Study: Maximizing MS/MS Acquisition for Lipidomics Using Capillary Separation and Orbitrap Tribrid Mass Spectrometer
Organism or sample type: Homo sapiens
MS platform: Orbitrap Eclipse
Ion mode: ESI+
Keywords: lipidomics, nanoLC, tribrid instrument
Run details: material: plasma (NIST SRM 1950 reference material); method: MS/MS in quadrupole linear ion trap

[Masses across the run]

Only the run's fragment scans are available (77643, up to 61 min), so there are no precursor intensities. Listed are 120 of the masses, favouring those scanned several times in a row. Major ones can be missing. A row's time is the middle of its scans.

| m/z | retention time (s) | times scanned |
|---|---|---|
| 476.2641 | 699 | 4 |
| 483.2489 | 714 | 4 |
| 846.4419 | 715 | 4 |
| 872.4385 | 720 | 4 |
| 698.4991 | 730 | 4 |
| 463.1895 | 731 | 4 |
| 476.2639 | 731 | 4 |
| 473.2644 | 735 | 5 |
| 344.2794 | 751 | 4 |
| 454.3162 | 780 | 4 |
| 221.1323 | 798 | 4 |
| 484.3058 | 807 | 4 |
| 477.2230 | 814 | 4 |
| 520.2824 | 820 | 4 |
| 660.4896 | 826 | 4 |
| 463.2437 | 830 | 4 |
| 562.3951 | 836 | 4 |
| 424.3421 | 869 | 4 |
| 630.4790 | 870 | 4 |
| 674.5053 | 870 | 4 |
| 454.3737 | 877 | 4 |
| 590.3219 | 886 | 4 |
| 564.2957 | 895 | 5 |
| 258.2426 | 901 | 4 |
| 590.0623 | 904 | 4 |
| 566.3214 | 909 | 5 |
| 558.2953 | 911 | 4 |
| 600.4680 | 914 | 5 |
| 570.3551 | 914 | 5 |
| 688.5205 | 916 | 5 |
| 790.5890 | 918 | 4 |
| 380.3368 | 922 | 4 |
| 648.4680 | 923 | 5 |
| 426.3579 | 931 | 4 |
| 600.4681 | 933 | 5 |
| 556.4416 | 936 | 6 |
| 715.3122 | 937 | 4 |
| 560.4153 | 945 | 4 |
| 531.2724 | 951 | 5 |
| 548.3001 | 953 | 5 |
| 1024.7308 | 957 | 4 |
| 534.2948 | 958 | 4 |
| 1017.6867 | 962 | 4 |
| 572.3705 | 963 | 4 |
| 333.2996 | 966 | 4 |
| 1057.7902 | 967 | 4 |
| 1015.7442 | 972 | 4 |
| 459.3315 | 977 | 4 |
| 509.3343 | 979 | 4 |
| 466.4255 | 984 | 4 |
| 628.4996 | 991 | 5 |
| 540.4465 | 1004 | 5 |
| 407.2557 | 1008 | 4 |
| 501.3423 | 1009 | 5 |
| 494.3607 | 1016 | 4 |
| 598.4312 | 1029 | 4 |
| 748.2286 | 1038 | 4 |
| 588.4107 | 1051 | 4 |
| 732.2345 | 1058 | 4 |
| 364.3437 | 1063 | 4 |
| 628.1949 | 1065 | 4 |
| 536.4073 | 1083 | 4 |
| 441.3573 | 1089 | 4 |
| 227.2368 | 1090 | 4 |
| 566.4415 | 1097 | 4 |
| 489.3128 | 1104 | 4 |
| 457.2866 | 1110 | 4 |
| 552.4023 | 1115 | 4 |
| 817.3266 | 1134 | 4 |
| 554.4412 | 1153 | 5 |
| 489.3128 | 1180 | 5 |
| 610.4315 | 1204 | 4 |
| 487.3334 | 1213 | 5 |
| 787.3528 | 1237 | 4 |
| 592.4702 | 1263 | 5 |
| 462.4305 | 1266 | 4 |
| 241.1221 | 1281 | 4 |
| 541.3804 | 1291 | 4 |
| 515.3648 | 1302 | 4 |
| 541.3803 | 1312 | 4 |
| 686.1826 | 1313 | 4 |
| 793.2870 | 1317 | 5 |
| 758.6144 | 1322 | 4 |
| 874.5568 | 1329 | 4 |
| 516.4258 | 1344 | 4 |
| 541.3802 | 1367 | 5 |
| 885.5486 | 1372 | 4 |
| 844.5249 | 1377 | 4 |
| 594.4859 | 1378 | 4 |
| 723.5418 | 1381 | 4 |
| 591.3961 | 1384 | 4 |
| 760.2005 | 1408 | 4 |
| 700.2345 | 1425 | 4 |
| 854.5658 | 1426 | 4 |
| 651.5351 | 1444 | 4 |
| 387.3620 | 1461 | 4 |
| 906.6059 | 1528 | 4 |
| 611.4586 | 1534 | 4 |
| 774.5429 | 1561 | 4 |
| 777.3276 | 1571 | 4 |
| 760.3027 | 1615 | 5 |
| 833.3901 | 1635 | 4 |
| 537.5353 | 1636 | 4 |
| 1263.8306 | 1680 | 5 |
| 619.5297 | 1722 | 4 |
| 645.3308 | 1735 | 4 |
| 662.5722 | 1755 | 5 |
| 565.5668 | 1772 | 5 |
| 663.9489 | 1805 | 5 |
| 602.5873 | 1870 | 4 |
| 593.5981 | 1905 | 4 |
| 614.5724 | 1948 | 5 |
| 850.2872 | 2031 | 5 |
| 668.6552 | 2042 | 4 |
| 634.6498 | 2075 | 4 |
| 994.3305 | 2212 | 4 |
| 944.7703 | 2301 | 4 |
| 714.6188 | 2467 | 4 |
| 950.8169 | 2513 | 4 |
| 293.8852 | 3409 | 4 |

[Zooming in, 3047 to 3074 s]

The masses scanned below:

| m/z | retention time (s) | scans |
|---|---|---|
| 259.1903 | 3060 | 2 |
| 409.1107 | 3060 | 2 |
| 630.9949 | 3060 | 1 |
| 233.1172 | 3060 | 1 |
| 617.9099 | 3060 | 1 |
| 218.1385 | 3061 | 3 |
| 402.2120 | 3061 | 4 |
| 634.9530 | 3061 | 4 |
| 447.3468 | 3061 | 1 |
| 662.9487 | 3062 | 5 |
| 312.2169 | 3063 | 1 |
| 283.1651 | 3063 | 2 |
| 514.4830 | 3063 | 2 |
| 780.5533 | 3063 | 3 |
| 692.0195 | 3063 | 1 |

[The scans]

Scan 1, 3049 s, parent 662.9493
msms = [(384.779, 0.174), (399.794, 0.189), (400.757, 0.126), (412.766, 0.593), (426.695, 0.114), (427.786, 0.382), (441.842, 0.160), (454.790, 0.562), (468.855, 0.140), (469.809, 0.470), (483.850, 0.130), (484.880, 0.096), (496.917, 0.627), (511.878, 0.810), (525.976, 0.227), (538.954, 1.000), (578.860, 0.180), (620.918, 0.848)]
Likely inorganic or metal-containing ion. Confidence 0.65.

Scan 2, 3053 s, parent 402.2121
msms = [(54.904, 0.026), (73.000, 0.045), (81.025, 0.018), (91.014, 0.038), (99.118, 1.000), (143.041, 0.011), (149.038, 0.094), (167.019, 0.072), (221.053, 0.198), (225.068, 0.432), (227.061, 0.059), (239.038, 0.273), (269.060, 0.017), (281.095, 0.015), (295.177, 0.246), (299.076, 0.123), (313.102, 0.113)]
Likely siloxane background ion. This scan alone may not settle the call. Confidence 0.93.

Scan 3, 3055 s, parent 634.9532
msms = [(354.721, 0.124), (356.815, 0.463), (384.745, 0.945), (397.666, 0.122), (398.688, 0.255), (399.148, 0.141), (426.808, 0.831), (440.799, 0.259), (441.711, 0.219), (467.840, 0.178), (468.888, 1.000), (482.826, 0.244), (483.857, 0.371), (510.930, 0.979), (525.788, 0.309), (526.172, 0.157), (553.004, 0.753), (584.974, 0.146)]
Likely inorganic or metal-containing ion. Confidence 0.65.

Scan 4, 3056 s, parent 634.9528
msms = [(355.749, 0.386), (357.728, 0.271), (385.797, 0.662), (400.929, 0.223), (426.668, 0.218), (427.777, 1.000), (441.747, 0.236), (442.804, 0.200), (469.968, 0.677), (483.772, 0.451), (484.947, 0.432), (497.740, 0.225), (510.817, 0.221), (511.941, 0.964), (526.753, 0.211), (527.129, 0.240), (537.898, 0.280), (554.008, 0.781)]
Likely inorganic or metal-containing ion. Confidence 0.65.

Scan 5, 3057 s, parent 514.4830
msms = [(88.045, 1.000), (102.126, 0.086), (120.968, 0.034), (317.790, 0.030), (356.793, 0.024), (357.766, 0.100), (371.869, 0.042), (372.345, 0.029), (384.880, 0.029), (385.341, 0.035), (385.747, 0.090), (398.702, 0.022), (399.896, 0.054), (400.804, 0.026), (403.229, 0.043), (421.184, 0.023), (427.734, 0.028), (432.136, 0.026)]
Tentative composition C31H64NO4+. Much of the strong signal is not assigned to this ion.

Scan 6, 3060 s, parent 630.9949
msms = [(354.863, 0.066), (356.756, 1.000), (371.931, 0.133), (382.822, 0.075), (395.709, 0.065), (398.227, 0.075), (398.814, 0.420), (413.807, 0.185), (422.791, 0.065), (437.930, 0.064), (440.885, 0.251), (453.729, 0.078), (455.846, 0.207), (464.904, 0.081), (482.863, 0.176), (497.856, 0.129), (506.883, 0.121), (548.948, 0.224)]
Likely inorganic or metal-containing ion. Confidence 0.65.

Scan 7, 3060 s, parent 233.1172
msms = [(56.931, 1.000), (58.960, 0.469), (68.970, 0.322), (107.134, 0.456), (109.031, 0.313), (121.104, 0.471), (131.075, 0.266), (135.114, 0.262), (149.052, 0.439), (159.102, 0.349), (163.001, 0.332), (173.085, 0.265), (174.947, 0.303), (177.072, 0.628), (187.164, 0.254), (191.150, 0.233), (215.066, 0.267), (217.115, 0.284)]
No annotation.

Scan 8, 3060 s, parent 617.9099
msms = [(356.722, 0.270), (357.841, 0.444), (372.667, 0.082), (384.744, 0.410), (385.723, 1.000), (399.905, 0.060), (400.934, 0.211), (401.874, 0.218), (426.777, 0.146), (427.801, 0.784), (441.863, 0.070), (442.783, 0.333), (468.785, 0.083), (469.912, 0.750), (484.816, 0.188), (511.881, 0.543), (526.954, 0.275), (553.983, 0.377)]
Likely inorganic or metal-containing ion. Confidence 0.65.

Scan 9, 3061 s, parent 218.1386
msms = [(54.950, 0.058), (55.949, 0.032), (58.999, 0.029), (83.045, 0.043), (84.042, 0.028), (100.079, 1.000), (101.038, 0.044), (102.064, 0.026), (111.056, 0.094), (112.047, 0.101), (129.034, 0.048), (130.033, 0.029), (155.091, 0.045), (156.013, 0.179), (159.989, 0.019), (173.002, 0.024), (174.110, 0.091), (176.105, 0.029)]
Tentative composition C10H20NO4+. Much of the strong signal is not assigned to this ion.

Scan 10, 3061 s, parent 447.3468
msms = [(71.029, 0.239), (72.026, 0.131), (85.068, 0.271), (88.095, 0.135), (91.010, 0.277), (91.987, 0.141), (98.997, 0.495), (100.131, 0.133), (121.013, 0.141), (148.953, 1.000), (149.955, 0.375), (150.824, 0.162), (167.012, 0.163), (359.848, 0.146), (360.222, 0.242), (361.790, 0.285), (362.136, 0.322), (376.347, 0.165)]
Tentative composition C28H47O4+. Much of the strong signal is not assigned to this ion.

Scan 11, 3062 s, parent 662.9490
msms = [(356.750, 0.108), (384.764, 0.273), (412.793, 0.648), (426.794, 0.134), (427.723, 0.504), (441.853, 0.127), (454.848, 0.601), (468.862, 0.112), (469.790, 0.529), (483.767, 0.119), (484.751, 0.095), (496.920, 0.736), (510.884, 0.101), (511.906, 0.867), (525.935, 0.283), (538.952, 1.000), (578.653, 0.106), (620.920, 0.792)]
Likely inorganic or metal-containing ion. Confidence 0.65.

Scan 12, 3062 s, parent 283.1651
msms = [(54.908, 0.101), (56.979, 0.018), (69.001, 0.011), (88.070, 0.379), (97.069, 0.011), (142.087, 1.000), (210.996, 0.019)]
Tentative composition C14H23N2O4+. This scan alone may not settle the call.

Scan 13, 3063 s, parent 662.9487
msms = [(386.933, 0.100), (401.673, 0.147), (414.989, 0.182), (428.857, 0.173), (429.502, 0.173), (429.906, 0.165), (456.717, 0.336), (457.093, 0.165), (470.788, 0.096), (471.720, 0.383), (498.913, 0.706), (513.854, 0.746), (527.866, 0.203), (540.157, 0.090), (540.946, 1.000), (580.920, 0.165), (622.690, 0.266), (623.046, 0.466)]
Likely inorganic or metal-containing ion. Confidence 0.65.

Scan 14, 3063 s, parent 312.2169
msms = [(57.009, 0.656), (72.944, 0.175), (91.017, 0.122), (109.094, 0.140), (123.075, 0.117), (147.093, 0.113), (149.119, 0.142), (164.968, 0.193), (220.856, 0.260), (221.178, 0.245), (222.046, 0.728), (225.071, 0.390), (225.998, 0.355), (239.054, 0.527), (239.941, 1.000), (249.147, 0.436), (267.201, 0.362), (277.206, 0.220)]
Tentative composition C17H30NO4+. Much of the strong signal is not assigned to this ion.

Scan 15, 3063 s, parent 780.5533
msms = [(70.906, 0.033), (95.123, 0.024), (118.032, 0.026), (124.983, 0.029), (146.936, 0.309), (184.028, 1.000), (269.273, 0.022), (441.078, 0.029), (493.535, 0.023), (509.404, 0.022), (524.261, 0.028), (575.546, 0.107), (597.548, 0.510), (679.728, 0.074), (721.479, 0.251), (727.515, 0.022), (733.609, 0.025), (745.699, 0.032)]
Tentative composition C44H79NO8P+. Confidence 0.66.
Fragment ions: 184.028: C8H9O3P+• | 597.548: C40H71NO2+• | 721.479: C41H70O8P+

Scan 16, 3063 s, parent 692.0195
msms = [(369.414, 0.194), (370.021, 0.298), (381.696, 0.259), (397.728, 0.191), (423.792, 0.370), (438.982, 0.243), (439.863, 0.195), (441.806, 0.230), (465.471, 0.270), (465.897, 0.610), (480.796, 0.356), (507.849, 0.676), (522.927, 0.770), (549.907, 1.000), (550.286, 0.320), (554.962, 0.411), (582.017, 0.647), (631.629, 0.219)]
Likely inorganic or metal-containing ion. Confidence 0.65.

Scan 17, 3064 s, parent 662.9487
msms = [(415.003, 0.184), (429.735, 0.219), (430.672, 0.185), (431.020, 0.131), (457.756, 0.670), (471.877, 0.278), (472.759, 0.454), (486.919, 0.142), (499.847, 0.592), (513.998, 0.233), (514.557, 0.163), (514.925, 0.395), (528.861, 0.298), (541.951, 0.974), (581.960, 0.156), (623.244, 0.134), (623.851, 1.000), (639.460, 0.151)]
Likely inorganic or metal-containing ion. Confidence 0.65.

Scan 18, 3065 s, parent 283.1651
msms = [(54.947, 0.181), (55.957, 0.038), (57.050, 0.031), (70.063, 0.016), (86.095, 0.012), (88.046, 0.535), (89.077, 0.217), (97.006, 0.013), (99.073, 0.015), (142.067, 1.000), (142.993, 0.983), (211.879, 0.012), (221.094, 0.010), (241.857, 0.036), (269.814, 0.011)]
Tentative composition C14H23N2O4+. This scan alone may not settle the call. Much of the strong signal is not assigned to this ion.

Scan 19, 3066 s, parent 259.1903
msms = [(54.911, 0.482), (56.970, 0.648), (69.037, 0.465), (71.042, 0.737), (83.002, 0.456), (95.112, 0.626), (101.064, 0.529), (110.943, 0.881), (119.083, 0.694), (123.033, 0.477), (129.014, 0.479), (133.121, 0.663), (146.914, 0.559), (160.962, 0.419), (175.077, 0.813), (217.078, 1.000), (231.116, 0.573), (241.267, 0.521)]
Tentative composition C14H27O4+. Much of the strong signal is not assigned to this ion.

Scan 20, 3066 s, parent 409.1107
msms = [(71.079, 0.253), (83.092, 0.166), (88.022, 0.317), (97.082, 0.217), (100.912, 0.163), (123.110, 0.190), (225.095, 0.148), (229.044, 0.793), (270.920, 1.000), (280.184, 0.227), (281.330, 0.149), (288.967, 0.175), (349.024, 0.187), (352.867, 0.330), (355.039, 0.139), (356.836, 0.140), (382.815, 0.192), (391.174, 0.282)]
Tentative composition C17H22NaO10+. Much of the strong signal is not assigned to this ion.

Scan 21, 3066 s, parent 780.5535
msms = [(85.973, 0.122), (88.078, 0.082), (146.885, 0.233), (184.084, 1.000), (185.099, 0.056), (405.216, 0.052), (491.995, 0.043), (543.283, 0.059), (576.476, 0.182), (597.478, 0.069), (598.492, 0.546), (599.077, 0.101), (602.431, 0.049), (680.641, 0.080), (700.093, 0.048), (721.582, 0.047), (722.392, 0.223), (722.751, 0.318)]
Tentative composition C44H79NO8P+. Much of the strong signal is not assigned to this ion.

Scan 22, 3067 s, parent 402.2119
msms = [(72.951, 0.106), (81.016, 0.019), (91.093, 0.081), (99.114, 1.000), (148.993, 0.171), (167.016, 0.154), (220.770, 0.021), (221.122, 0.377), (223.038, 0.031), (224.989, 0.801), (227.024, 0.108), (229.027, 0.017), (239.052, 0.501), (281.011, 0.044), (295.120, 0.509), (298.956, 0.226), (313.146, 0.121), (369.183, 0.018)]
Likely siloxane background ion. This scan alone may not settle the call. Confidence 0.93.

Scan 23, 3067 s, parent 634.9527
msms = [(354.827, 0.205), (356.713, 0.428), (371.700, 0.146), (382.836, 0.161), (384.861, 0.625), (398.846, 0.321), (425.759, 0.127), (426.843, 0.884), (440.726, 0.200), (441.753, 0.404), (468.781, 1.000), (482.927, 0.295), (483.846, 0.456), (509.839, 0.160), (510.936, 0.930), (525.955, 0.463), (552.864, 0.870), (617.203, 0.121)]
Likely inorganic or metal-containing ion. Confidence 0.65.

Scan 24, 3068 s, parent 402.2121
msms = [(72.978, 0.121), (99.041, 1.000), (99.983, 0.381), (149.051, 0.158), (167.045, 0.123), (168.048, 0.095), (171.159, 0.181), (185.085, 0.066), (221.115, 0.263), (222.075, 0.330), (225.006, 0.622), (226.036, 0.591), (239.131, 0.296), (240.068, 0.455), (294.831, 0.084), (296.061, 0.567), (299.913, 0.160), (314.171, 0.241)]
Likely siloxane background ion. This scan alone may not settle the call. Confidence 0.93.

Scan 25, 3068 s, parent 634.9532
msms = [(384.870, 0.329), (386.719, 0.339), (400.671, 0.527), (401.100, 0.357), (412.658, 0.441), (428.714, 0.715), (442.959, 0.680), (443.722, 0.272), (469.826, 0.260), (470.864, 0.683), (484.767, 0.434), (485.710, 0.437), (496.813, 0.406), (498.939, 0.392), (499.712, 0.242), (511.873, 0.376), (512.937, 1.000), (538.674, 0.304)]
Likely inorganic or metal-containing ion. Confidence 0.65.

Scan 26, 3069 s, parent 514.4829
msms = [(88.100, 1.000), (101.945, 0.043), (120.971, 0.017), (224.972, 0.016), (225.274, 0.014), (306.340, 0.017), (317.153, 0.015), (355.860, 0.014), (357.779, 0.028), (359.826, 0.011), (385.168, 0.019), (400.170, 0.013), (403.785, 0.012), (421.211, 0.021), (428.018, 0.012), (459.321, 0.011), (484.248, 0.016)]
Tentative composition C31H64NO4+. This scan alone may not settle the call. Much of the strong signal is not assigned to this ion.

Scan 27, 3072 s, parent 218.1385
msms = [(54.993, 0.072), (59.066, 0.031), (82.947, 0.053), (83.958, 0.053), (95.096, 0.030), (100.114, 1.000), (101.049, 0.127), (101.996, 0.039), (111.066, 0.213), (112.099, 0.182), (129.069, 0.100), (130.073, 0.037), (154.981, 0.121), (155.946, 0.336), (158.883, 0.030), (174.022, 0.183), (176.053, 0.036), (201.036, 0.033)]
Tentative composition C10H20NO4+. Much of the strong signal is not assigned to this ion.

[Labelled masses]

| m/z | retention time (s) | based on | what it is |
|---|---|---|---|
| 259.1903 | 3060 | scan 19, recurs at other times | tentatively C14H27O4+ (the spectrum may be mixed) (perhaps background, or a peak's tail) |
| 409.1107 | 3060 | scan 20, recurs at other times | tentatively C17H22NaO10+ (the spectrum may be mixed) (perhaps background, or a peak's tail) |
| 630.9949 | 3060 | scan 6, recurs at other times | probably an inorganic or metal-containing ion (perhaps background, or a peak's tail) |
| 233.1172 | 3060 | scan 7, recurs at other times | unknown (perhaps background, or a peak's tail) |
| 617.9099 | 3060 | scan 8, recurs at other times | probably an inorganic or metal-containing ion (perhaps background, or a peak's tail) |
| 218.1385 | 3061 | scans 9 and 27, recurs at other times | tentatively C10H20NO4+ (the spectrum may be mixed) (perhaps background, or a peak's tail) |
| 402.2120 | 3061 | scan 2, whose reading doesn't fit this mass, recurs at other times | unknown (perhaps background, or a peak's tail) |
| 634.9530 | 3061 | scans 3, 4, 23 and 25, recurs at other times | probably an inorganic or metal-containing ion (perhaps background, or a peak's tail) |
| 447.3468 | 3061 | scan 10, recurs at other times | tentatively C28H47O4+ (the spectrum may be mixed) (perhaps background, or a peak's tail) |
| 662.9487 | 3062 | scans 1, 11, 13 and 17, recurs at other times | probably an inorganic or metal-containing ion (perhaps background, or a peak's tail) |
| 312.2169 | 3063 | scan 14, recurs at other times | tentatively C17H30NO4+ (the spectrum may be mixed) (perhaps background, or a peak's tail) |
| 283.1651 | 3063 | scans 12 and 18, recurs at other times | tentatively C14H23N2O4+ (perhaps background, or a peak's tail) |
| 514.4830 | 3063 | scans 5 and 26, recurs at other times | tentatively C31H64NO4+ (the spectrum may be mixed) (perhaps background, or a peak's tail) |
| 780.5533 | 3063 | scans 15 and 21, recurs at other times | tentatively C44H79NO8P+ (perhaps background, or a peak's tail) |
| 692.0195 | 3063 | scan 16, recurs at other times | probably an inorganic or metal-containing ion (perhaps background, or a peak's tail) |